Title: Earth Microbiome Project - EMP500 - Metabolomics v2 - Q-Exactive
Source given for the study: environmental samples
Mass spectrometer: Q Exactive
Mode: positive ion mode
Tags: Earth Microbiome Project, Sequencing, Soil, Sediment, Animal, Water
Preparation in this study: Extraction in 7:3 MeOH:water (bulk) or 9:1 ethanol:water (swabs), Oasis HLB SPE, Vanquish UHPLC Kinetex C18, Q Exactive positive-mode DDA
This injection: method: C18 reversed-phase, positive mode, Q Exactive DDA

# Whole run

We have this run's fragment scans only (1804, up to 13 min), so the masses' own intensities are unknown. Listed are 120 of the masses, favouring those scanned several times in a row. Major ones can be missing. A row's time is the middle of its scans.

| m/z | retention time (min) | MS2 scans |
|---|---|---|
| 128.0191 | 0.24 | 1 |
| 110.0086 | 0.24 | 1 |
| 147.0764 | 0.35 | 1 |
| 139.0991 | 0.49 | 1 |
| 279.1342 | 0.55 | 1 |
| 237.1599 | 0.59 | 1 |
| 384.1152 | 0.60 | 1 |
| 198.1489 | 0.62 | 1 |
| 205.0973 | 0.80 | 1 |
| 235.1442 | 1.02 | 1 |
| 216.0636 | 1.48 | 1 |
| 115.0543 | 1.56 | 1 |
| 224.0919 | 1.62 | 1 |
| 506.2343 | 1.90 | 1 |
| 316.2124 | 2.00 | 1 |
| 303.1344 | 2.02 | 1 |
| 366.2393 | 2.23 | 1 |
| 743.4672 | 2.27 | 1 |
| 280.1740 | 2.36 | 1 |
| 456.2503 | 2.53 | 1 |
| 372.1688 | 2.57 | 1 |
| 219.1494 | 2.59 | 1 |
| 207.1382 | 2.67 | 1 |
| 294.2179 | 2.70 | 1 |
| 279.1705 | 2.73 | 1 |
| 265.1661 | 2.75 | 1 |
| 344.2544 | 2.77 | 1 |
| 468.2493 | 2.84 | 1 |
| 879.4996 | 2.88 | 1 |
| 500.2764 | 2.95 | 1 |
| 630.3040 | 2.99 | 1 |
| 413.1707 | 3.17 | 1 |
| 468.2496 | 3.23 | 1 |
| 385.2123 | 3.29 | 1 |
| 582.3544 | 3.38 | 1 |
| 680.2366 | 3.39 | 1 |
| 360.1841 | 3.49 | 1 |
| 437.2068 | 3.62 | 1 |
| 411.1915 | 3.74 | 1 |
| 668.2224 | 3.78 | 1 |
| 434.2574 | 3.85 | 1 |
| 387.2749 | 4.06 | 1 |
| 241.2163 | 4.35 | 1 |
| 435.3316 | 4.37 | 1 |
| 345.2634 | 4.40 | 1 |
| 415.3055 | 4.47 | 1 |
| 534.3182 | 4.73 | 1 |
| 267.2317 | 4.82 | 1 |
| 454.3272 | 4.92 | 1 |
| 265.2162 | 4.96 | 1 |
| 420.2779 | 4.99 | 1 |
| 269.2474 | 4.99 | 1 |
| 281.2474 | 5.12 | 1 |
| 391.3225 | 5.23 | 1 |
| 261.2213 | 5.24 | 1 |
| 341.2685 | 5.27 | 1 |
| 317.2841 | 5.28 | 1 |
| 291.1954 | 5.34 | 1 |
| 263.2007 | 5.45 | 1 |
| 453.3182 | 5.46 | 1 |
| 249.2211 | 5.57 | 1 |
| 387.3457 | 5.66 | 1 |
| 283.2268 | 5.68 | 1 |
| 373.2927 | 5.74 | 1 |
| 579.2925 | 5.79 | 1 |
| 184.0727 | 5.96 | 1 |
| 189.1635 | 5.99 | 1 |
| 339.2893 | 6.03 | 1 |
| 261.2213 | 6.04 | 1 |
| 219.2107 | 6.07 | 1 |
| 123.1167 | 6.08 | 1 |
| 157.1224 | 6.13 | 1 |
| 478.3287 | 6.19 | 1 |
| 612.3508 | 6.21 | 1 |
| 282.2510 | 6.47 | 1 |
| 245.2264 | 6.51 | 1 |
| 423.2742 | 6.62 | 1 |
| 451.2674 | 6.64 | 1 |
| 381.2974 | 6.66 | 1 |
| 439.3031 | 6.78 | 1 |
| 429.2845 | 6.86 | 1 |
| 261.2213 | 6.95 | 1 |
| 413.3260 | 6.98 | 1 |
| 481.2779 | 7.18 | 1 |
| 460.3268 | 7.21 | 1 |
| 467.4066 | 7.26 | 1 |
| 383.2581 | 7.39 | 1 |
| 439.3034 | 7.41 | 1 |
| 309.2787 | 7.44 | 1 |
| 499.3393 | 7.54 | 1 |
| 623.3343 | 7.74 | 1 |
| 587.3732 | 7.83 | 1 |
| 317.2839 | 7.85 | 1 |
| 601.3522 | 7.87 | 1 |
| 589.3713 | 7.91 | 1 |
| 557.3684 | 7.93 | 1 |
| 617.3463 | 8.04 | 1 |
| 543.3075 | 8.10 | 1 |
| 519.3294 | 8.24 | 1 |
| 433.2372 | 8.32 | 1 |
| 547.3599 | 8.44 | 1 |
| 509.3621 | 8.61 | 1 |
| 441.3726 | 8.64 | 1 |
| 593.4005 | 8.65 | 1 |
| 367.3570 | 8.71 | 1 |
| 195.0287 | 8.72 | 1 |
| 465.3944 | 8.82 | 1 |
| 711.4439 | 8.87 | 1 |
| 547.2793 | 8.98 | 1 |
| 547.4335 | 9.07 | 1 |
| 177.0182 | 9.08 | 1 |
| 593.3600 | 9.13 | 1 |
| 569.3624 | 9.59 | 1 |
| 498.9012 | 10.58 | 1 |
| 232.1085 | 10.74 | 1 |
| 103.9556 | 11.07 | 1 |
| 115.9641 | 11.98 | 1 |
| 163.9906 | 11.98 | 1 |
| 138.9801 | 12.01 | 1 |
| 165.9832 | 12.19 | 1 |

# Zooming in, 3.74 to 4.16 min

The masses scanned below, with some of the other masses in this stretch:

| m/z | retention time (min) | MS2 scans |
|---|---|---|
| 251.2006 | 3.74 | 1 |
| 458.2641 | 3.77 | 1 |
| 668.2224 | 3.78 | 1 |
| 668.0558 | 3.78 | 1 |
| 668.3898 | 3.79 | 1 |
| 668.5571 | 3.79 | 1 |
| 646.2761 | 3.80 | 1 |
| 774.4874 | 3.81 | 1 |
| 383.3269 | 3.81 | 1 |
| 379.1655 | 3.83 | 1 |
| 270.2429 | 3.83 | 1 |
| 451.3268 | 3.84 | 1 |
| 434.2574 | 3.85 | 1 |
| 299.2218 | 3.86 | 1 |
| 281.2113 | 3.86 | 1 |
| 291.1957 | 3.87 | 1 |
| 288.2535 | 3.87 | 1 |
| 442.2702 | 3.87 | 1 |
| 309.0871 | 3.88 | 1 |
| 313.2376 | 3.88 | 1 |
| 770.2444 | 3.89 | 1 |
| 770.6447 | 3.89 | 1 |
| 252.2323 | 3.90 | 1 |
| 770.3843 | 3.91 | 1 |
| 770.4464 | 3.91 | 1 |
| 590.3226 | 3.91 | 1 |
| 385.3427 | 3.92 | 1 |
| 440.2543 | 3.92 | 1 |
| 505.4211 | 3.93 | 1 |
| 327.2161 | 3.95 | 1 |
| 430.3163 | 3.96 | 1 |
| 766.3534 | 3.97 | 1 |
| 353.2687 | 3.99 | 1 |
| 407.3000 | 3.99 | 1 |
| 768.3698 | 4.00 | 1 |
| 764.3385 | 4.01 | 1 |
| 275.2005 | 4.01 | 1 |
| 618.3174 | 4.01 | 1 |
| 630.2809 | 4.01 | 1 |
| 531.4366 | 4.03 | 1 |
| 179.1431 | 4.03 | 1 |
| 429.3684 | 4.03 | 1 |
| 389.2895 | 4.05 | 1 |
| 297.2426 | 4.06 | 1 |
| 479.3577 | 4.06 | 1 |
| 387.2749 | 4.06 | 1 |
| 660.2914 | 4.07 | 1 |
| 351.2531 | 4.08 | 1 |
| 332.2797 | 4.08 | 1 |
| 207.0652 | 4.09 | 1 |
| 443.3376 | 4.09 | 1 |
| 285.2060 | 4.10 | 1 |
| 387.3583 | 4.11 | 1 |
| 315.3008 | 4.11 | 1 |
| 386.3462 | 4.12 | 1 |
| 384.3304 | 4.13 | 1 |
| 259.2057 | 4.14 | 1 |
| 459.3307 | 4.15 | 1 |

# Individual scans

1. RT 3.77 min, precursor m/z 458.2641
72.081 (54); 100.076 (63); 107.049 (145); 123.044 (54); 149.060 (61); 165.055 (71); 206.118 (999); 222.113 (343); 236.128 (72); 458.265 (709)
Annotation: Composition C25H36N3O5+; not identified further. (p = 1.00). Class: Phenols.
Assigned peaks: 458.265 = C25H36N3O5+ precursor | 236.128 = C13H18NO3+ | 222.113 = C12H16NO3+ | 206.118 = C12H16NO2+ | 165.055 = C9H9O3+ | 149.060 = C9H9O2+ | 123.044 = C7H7O2+ | 107.049 = C7H7O+ | 100.076 = C5H10NO+ | 72.081 = C4H10N+

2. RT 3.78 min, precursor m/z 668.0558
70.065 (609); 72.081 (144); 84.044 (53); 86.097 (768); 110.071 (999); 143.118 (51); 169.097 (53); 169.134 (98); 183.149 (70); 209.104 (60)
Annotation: Small ions: 169.134 C9H17N2O+, 169.097 C8H13N2O2+, 143.118 C7H15N2O+, 110.071 C5H8N3+, 86.097 C5H12N+, 84.044 C4H6NO+, 72.081 C4H10N+, 70.065 C4H8N+. Often a marker: 110.071 (histidine immonium), 86.097 (leucine or isoleucine immonium), 70.065 (proline immonium); isomers are possible. Formula: undetermined. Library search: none.

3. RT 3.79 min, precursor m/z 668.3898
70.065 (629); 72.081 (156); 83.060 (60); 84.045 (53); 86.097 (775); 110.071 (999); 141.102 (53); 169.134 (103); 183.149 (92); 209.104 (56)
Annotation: Small ions: 169.134 C9H17N2O+, 141.102 C7H13N2O+, 110.071 C5H8N3+, 86.097 C5H12N+, 84.045 C4H6NO+, 83.060 C4H7N2+, 72.081 C4H10N+, 70.065 C4H8N+. Often a marker: 110.071 (histidine immonium), 86.097 (leucine or isoleucine immonium), 70.065 (proline immonium); isomers are possible. Candidate ion formulas, none certain: C37H54N3O8+ 0.18. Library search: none.

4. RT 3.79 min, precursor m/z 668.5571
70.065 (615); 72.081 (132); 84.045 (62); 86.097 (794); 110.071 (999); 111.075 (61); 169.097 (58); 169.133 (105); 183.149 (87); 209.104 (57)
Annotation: Small ions: 169.133 C9H17N2O+, 169.097 C8H13N2O2+, 110.071 C5H8N3+, 86.097 C5H12N+, 84.045 C4H6NO+, 72.081 C4H10N+, 70.065 C4H8N+. Often a marker: 110.071 (histidine immonium), 86.097 (leucine or isoleucine immonium), 70.065 (proline immonium); isomers are possible. Candidate ion formulas, none certain: C38H74N3O6+ 0.38. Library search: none.

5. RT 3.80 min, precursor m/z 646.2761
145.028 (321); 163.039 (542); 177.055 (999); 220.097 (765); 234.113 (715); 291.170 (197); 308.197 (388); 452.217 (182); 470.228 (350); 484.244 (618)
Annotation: Ion C35H40N3O9+, likely [M+H]+ of C35H39N3O9; structure open. (p = 0.98). Class: Cinnamic acids and derivatives.
Structure candidates for C35H39N3O9 [M+H]+, most likely first: COc1cc(C=CC(=O)NCCCN(CCCCNC(=O)C=Cc2ccc(O)c(O)c2)C(=O)C=Cc2ccc(O)c(O)c2)ccc1O, p=0.27 | COc1cc(C=CC(=O)NCCCCN(CCCNC(=O)C=Cc2ccc(O)c(O)c2)C(=O)C=Cc2ccc(O)c(O)c2)ccc1O (in silico), p=0.09 | none of these, p=0.64
Assigned peaks: 484.244 = C26H34N3O6+ (loss of C9H6O3) | 470.228 = C25H32N3O6+ (loss of C10H8O3) | 452.217 = C25H30N3O5+ (loss of C10H10O4) | 308.197 = C16H26N3O3+ | 291.170 = C16H23N2O3+ | 234.113 = C13H16NO3+ | 220.097 = C12H14NO3+ | 177.055 = C10H9O3+ | 163.039 = C9H7O3+ | 145.028 = C9H5O2+

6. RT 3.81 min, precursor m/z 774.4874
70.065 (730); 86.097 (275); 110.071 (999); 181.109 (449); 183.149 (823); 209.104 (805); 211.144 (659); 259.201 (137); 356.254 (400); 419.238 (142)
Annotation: Small ions: 110.071 C5H8N3+, 86.097 C5H12N+, 70.065 C4H8N+. Often a marker: 110.071 (histidine immonium), 86.097 (leucine or isoleucine immonium), 70.065 (proline immonium); isomers are possible. Formula: undetermined. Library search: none.

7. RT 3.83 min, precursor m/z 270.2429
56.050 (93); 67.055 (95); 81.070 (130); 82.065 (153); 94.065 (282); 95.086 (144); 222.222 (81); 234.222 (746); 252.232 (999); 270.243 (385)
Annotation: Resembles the [M+H]+ spectrum of SPB 17:1;O2 (m/z 286.2741); the precursor differs by -CH4. 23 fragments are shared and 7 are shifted. Likely C16H31NO2, observed as [M+H]+. The scaffold is a hypothesis.
Assigned peaks: 270.243 = C16H32NO2+ precursor | 252.232 = C16H30NO+ (loss of H2O) | 234.222 = C16H28N+ (loss of 2 H2O) | 222.222 = C15H28N+ (loss of CH4O2) | 95.086 = C7H11+ (loss of C9H21NO2) | 94.065 = C6H8N+ | 82.065 = C5H8N+ (loss of C11H24O2) | 81.070 = C6H9+ (loss of C10H23NO2) | 67.055 = C5H7+ | 56.050 = C3H6N+

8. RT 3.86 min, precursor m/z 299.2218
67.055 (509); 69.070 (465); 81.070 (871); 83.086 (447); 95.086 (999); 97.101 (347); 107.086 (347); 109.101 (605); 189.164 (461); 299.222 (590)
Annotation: Composition C17H31O4+; not identified further. (p = 1.00).
Assigned peaks: 299.222 = C17H31O4+ precursor | 189.164 = C14H21+ | 109.101 = C8H13+ (loss of C9H18O4) | 107.086 = C8H11+ (loss of C9H20O4) | 97.101 = C7H13+ | 95.086 = C7H11+ | 83.086 = C6H11+ | 81.070 = C6H9+ | 69.070 = C5H9+ | 67.055 = C5H7+

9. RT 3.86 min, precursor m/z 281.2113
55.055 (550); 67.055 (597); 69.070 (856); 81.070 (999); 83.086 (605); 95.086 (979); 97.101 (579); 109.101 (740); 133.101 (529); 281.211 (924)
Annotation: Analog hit: FA 18:1;O2 | [M+H-H2O]+ | delta -16.0313 | -CH4. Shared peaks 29, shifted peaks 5. Ion formula C17H29O3+. The scaffold is a hypothesis.
Assigned peaks: 281.211 = C17H29O3+ precursor | 133.101 = C10H13+ (loss of C7H16O3) | 109.101 = C8H13+ (loss of C9H16O3) | 97.101 = C7H13+ (loss of C10H16O3) | 95.086 = C7H11+ (loss of C10H18O3) | 83.086 = C6H11+ (loss of C11H18O3) | 81.070 = C6H9+ | 69.070 = C5H9+ | 67.055 = C5H7+ | 55.055 = C4H7+

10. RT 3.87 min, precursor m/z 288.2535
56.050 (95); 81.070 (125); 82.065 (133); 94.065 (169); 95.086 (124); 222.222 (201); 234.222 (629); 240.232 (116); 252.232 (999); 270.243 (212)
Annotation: Ion C16H34NO3+, likely [M+H]+ of C16H33NO3; structure open. (p = 0.99).
Assigned peaks: 270.243 = C16H32NO2+ (loss of H2O) | 252.232 = C16H30NO+ (loss of 2 H2O) | 240.232 = C15H30NO+ (loss of CH4O2) | 234.222 = C16H28N+ (loss of 3 H2O) | 222.222 = C15H28N+ | 95.086 = C7H11+ | 94.065 = C6H8N+ | 82.065 = C5H8N+ | 81.070 = C6H9+ | 56.050 = C3H6N+

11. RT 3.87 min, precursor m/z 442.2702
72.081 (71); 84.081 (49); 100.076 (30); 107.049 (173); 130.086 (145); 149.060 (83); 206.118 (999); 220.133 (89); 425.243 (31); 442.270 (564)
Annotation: Composition C25H36N3O4+; not identified further. (p = 0.99). Class: Phenols.
Assigned peaks: 442.270 = C25H36N3O4+ precursor | 220.133 = C13H18NO2+ | 206.118 = C12H16NO2+ | 149.060 = C9H9O2+ | 130.086 = C6H12NO2+ | 107.049 = C7H7O+ | 84.081 = C5H10N+ | 72.081 = C4H10N+

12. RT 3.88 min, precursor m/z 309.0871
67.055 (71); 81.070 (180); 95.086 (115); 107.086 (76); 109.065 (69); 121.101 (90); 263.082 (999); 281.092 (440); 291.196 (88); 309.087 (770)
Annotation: Ion C17H13N2O4+, likely [M+H]+ of C17H12N2O4; structure open. (p = 0.95).
Structure candidates for C17H12N2O4 [M+H]+, most likely first: Flazin, O=C(O)c1cc2c([nH]c3ccccc32)c(-c2ccc(CO)o2)n1, p=0.47 | O=C(O)c1ccc2c(=O)n3c(c(O)c2n1)-c1ccccc1CC3, p=0.07 | none of these, p=0.46
Assigned peaks: 309.087 = C17H13N2O4+ precursor | 281.092 = C16H13N2O3+ (loss of CO) | 263.082 = C16H11N2O2+ (loss of CH2O2) | 67.055 = C5H7+

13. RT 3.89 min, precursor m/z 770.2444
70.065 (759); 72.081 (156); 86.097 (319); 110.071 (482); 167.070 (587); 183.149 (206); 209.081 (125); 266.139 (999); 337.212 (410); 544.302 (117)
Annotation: Small ions: 167.070 C9H11O3+, 110.071 C5H8N3+, 86.097 C5H12N+, 72.081 C4H10N+, 70.065 C4H8N+. Often a marker: 110.071 (histidine immonium), 86.097 (leucine or isoleucine immonium), 70.065 (proline immonium); isomers are possible. Formula: undetermined. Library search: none.

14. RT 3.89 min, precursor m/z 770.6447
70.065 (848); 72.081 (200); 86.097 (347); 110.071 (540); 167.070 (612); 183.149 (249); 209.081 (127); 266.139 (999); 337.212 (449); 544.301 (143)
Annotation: Small ions: 167.070 C9H11O3+, 110.071 C5H8N3+, 86.097 C5H12N+, 72.081 C4H10N+, 70.065 C4H8N+. Often a marker: 110.071 (histidine immonium), 86.097 (leucine or isoleucine immonium), 70.065 (proline immonium); isomers are possible. Formula: undetermined. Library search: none.

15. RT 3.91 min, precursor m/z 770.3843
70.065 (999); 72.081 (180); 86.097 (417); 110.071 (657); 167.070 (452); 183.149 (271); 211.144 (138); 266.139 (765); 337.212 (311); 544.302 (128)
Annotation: Small ions: 167.070 C9H11O3+, 110.071 C5H8N3+, 86.097 C5H12N+, 72.081 C4H10N+, 70.065 C4H8N+. Often a marker: 110.071 (histidine immonium), 86.097 (leucine or isoleucine immonium), 70.065 (proline immonium); isomers are possible. Formula: undetermined. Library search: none.

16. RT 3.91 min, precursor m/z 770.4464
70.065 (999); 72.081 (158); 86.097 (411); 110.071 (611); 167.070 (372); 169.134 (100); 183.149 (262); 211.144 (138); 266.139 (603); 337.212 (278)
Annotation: Small ions: 169.134 C9H17N2O+, 167.070 C9H11O3+, 110.071 C5H8N3+, 86.097 C5H12N+, 72.081 C4H10N+, 70.065 C4H8N+. Often a marker: 110.071 (histidine immonium), 86.097 (leucine or isoleucine immonium), 70.065 (proline immonium); isomers are possible. Formula: undetermined. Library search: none.

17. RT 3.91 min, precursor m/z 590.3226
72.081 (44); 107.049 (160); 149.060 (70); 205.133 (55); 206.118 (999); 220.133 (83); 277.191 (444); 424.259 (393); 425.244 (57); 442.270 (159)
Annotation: Ion C34H44N3O6+, likely [M+H]+ of C34H43N3O6; structure open. (p = 0.91). Class: Phenols.
Structure candidates for C34H43N3O6 [M+H]+, most likely first: O=C(CCc1ccc(O)cc1)NCCCCN(CCCNC(=O)CCc1ccc(O)cc1)C(=O)CCc1ccc(O)cc1 (in silico), p=0.20 | none of these, p=0.80
Assigned peaks: 442.270 = C25H36N3O4+ (loss of C9H8O2) | 425.244 = C25H33N2O4+ (loss of C9H11NO2) | 424.259 = C25H34N3O3+ (loss of C9H10O3) | 277.191 = C16H25N2O2+ | 220.133 = C13H18NO2+ | 206.118 = C12H16NO2+ | 205.133 = C12H17N2O+ | 149.060 = C9H9O2+ | 107.049 = C7H7O+ | 72.081 = C4H10N+

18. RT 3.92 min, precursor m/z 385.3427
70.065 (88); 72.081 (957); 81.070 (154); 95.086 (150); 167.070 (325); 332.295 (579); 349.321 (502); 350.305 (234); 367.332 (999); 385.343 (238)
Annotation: Ion C22H45N2O3+, likely [M+H]+ of C22H44N2O3; structure open. (p = 0.91).
Assigned peaks: 385.343 = C22H45N2O3+ precursor | 367.332 = C22H43N2O2+ (loss of H2O) | 350.305 = C22H40NO2+ (loss of H2O + NH3) | 349.321 = C22H41N2O+ (loss of 2 H2O) | 332.295 = C22H38NO+ (loss of 2 H2O + NH3) | 167.070 = C9H11O3+ | 95.086 = C7H11+ | 81.070 = C6H9+ | 72.081 = C4H10N+ | 70.065 = C4H8N+

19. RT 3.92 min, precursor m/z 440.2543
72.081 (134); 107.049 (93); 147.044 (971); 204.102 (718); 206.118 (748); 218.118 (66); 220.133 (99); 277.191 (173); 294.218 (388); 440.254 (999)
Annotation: Composition C25H34N3O4+; not identified further. (p = 1.00).
Assigned peaks: 440.254 = C25H34N3O4+ precursor | 294.218 = C16H28N3O2+ (loss of C9H6O2) | 277.191 = C16H25N2O2+ (loss of C9H9NO2) | 220.133 = C13H18NO2+ | 218.118 = C13H16NO2+ | 206.118 = C12H16NO2+ | 204.102 = C12H14NO2+ | 147.044 = C9H7O2+ | 107.049 = C7H7O+ | 72.081 = C4H10N+

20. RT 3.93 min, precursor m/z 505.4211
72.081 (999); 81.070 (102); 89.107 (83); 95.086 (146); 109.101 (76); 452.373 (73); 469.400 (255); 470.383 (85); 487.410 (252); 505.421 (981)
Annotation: Ion C27H57N2O6+, likely [M+H]+ of C27H56N2O6; structure open. (p = 0.94). Class: Fatty Acyls.
Assigned peaks: 505.421 = C27H57N2O6+ precursor | 487.410 = C27H55N2O5+ (loss of H2O) | 470.383 = C27H52NO5+ (loss of H2O + NH3) | 469.400 = C27H53N2O4+ (loss of 2 H2O) | 452.373 = C27H50NO4+ (loss of 2 H2O + NH3) | 109.101 = C8H13+ | 95.086 = C7H11+ | 89.107 = C4H13N2+ | 81.070 = C6H9+ | 72.081 = C4H10N+

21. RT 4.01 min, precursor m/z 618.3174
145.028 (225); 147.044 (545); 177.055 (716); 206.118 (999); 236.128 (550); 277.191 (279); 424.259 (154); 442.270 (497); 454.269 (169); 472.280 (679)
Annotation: Ion C35H44N3O7+, likely [M+H]+ of C35H43N3O7; structure open. (p = 0.91). Class: Cinnamic acids and derivatives.
Assigned peaks: 472.280 = C26H38N3O5+ (loss of C9H6O2) | 454.269 = C26H36N3O4+ (loss of C9H8O3) | 442.270 = C25H36N3O4+ (loss of C10H8O3) | 424.259 = C25H34N3O3+ (loss of C10H10O4) | 277.191 = C16H25N2O2+ | 236.128 = C13H18NO3+ | 206.118 = C12H16NO2+ | 177.055 = C10H9O3+ | 147.044 = C9H7O2+ | 145.028 = C9H5O2+

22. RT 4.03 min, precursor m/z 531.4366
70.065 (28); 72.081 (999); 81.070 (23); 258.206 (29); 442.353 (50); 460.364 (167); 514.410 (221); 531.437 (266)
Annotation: Composition C29H59N2O6+; not identified further. (p = 0.95).
Assigned peaks: 531.437 = C29H59N2O6+ precursor | 514.410 = C29H56NO6+ (loss of NH3) | 460.364 = C25H50NO6+ (loss of C4H9N) | 442.353 = C25H48NO5+ (loss of C4H11NO) | 72.081 = C4H10N+

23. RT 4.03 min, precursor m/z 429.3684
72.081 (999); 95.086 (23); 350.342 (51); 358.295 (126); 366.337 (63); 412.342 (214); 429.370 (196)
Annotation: Ion C24H49N2O4+, likely [M+H]+ of C24H48N2O4; structure open. (p = 0.90).
Assigned peaks: 429.370 = C24H49N2O4+ precursor | 412.342 = C24H46NO4+ (loss of NH3) | 366.337 = C23H44NO2+ (loss of CH5NO2) | 358.295 = C20H40NO4+ (loss of C4H9N) | 350.342 = C23H44NO+ (loss of CH5NO3) | 72.081 = C4H10N+

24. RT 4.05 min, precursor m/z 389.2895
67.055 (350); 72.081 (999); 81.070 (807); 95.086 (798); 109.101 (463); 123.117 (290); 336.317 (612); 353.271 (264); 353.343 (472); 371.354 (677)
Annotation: Ion C21H41O6+, likely [M+H]+ of C21H40O6; structure open. A better scan would help confirm this. (p = 0.90).
Assigned peaks: 123.117 = C9H15+ | 109.101 = C8H13+ | 95.086 = C7H11+ | 81.070 = C6H9+ | 67.055 = C5H7+

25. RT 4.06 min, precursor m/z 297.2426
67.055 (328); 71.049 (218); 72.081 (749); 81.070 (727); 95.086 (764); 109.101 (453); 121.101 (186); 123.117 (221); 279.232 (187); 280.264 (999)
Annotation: Composition C18H33O3+; not identified further. (p = 1.00).
Assigned peaks: 279.232 = C18H31O2+ (loss of H2O) | 123.117 = C9H15+ (loss of C9H18O3) | 109.101 = C8H13+ (loss of C10H20O3) | 95.086 = C7H11+ | 81.070 = C6H9+ | 71.049 = C4H7O+ | 67.055 = C5H7+

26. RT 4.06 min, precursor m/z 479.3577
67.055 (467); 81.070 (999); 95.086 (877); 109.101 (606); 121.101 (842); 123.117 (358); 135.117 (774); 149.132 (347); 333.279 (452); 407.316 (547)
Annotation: Ion formula probably C25H51O8+. The call may need more than this one scan. (p = 0.54).
Assigned peaks: 407.316 = C25H43O4+ | 333.279 = C22H37O2+ | 149.132 = C11H17+ | 123.117 = C9H15+ | 109.101 = C8H13+ | 95.086 = C7H11+ | 81.070 = C6H9+ | 67.055 = C5H7+

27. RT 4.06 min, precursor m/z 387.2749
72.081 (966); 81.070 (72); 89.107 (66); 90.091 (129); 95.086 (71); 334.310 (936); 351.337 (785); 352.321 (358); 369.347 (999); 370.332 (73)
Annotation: Small ions: 95.086 C7H11+, 90.091 C4H12NO+, 89.107 C4H13N2+, 81.070 C6H9+, 72.081 C4H10N+. Formula: undetermined. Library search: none.

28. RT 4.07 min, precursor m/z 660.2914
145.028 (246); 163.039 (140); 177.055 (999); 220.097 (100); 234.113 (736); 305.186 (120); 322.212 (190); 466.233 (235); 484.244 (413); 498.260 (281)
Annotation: Ion C36H42N3O9+, likely [M+H]+ of C36H41N3O9; structure open. (p = 0.99). Class: Cinnamic acids and derivatives.
Structure candidates for C36H41N3O9 [M+H]+, most likely first: COc1cc(C=CC(=O)NCCCCN(CCCNC(=O)C=Cc2ccc(O)c(OC)c2)C(=O)C=Cc2ccc(O)c(O)c2)ccc1O (in silico), p=0.17 | none of these, p=0.83
Assigned peaks: 498.260 = C27H36N3O6+ (loss of C9H6O3) | 484.244 = C26H34N3O6+ (loss of C10H8O3) | 466.233 = C26H32N3O5+ (loss of C10H10O4) | 322.212 = C17H28N3O3+ | 305.186 = C17H25N2O3+ | 234.113 = C13H16NO3+ | 220.097 = C12H14NO3+ | 177.055 = C10H9O3+ | 163.039 = C9H7O3+ | 145.028 = C9H5O2+

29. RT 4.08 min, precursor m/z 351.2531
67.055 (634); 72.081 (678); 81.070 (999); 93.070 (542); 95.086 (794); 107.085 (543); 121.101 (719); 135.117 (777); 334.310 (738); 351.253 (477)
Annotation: Tentatively the lipid MG 18:4 (C21H34O4, [M+H]+). (p = 0.66).
Assigned peaks: 351.253 = C21H35O4+ precursor | 107.085 = C8H11+ | 95.086 = C7H11+ | 93.070 = C7H9+ | 81.070 = C6H9+ | 67.055 = C5H7+

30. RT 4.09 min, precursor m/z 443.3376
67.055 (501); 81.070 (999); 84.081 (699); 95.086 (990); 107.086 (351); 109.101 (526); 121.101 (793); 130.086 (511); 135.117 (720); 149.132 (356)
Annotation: Small ions: 149.132 C11H17+, 130.086 C6H12NO2+, 109.101 C8H13+, 107.086 C8H11+, 95.086 C7H11+, 84.081 C5H10N+, 81.070 C6H9+, 67.055 C5H7+. Often a marker: 84.081 (lysine or pipecolate immonium); isomers are possible. Candidate ion formulas, none certain: C26H43N4O2+ 0.34. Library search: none.

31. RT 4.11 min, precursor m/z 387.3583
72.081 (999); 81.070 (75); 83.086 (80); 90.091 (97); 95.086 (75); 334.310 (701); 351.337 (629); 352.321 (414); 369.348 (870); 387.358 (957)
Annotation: Level 3: related to the [M+H]+ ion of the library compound, CC(CCC(=O)NCCCCN)C1CCC2C3C(O)CC4CC(O)CCC4(C)C3CCC12C, with -C6H4 (-76.0313 Da). 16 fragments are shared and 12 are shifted. Ion C22H47N2O3+, neutral C22H46N2O3. The link is tentative.
Assigned peaks: 387.358 = C22H47N2O3+ precursor | 369.348 = C22H45N2O2+ (loss of H2O) | 352.321 = C22H42NO2+ (loss of H2O + NH3) | 351.337 = C22H43N2O+ (loss of 2 H2O) | 334.310 = C22H40NO+ (loss of 2 H2O + NH3) | 95.086 = C7H11+ | 83.086 = C6H11+ | 81.070 = C6H9+ | 72.081 = C4H10N+

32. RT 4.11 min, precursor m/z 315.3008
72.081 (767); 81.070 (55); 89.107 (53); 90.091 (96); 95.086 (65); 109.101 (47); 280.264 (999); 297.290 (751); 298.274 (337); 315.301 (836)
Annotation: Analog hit: 3-hydroxytetradecanoyl cadaverine | CCCCCCCCCCCC(O)CC(=O)NCCCCCN | [M+H]+ | delta -14.0157 | -CH2. (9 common, 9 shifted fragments) That gives C18H38N2O2 ([M+H]+). Suggests one CH2 fewer (demethylated form or lower homolog). The formula is firmer than the structure.
Assigned peaks: 315.301 = C18H39N2O2+ precursor | 298.274 = C18H36NO2+ (loss of NH3) | 297.290 = C18H37N2O+ (loss of H2O) | 280.264 = C18H34NO+ (loss of H2O + NH3) | 109.101 = C8H13+ | 95.086 = C7H11+ | 89.107 = C4H13N2+ | 81.070 = C6H9+ | 72.081 = C4H10N+

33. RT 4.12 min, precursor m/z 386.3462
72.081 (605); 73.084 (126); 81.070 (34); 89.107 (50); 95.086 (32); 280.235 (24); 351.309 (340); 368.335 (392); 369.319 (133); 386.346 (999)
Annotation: Losses from the precursor: NH3 to 369.319, H2O to 368.335, H2O + NH3 to 351.309. Small ions: 95.086 C7H11+, 89.107 C4H13N2+, 81.070 C6H9+, 72.081 C4H10N+. Formula: undetermined. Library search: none.

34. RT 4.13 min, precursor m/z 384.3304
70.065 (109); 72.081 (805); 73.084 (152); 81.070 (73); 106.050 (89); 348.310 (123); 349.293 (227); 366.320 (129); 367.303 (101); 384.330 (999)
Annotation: Losses from the precursor: NH3 to 367.303, H2O to 366.320, H2O + NH3 to 349.293, 2 H2O to 348.310. Small ions: 106.050 C3H8NO3+, 81.070 C6H9+, 72.081 C4H10N+, 70.065 C4H8N+. Formula: undetermined. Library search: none.

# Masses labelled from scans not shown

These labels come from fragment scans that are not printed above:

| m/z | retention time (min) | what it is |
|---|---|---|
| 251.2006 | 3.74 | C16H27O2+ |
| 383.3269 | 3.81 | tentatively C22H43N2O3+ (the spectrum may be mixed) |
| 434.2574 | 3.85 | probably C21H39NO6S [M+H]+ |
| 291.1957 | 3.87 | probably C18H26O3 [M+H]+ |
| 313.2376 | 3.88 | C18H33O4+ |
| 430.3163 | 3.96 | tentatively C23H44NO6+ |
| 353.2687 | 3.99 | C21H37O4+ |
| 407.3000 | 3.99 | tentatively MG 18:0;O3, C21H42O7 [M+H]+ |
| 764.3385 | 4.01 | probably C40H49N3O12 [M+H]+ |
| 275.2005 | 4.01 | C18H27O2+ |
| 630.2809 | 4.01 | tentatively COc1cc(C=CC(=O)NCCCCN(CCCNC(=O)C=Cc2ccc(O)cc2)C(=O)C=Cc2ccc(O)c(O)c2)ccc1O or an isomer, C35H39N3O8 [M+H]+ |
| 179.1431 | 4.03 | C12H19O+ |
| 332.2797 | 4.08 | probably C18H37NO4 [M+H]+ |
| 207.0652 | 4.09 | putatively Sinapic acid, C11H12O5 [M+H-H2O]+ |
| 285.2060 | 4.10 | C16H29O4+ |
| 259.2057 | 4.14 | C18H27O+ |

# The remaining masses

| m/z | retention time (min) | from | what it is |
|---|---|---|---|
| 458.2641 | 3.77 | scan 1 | C25H36N3O5+ |
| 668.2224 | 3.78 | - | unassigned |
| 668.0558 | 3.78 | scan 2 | unassigned |
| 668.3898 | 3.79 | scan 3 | unassigned |
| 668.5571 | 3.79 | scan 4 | unassigned |
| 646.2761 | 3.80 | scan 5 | probably C35H39N3O9 [M+H]+ |
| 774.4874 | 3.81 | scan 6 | unassigned |
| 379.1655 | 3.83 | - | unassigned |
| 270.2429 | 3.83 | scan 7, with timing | probably [M+H-H2O]+ of the molecule that gives 288.2535 (C16H33NO3) |
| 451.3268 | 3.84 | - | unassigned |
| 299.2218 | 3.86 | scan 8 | C17H31O4+ |
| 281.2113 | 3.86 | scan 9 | C17H29O3+ |
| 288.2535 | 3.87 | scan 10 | probably C16H33NO3 [M+H]+ |
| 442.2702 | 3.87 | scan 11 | C25H36N3O4+ |
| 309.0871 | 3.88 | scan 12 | probably C17H12N2O4 [M+H]+ |
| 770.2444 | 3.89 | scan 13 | unassigned |
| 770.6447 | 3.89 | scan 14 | unassigned |
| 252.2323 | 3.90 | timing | probably [M+H-2H2O]+ of the molecule that gives 288.2535 (C16H33NO3) |
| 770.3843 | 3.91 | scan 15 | unassigned |
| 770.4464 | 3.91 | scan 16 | unassigned |
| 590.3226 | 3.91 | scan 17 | probably C34H43N3O6 [M+H]+ |
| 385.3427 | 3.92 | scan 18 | probably C22H44N2O3 [M+H]+ |
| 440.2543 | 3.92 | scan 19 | C25H34N3O4+ |
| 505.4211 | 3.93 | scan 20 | probably C27H56N2O6 [M+H]+ |
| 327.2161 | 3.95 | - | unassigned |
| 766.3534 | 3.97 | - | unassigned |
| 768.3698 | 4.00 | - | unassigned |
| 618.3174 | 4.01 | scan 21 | probably C35H43N3O7 [M+H]+ |
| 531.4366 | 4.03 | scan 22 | C29H59N2O6+ |
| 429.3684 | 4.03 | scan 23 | probably C24H48N2O4 [M+H]+ |
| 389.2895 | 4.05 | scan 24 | probably C21H40O6 [M+H]+ |
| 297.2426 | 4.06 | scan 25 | C18H33O3+ |
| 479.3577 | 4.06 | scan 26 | tentatively C25H51O8+ |
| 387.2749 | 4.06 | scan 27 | unassigned |
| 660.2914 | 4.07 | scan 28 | probably C36H41N3O9 [M+H]+ |
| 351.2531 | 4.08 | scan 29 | tentatively MG 18:4, C21H34O4 [M+H]+ |
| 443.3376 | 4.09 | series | probably a PEG-type polymer or detergent, in a series with steps of C2H4O |
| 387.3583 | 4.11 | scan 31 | probably C22H46N2O3 [M+H]+ |
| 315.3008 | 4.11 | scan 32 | probably C18H38N2O2 [M+H]+ |
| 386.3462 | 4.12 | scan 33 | unassigned |
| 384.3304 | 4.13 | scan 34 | unassigned |
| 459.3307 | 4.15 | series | probably a PEG-type polymer or detergent, in a series with steps of C2H4O |

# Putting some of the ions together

- At 3.87 min, 3 masses probably come from one molecule, C16H33NO3: 288.2535 [M+H]+, 270.2429 [M+H-H2O]+ and 252.2323 [M+H-2H2O]+.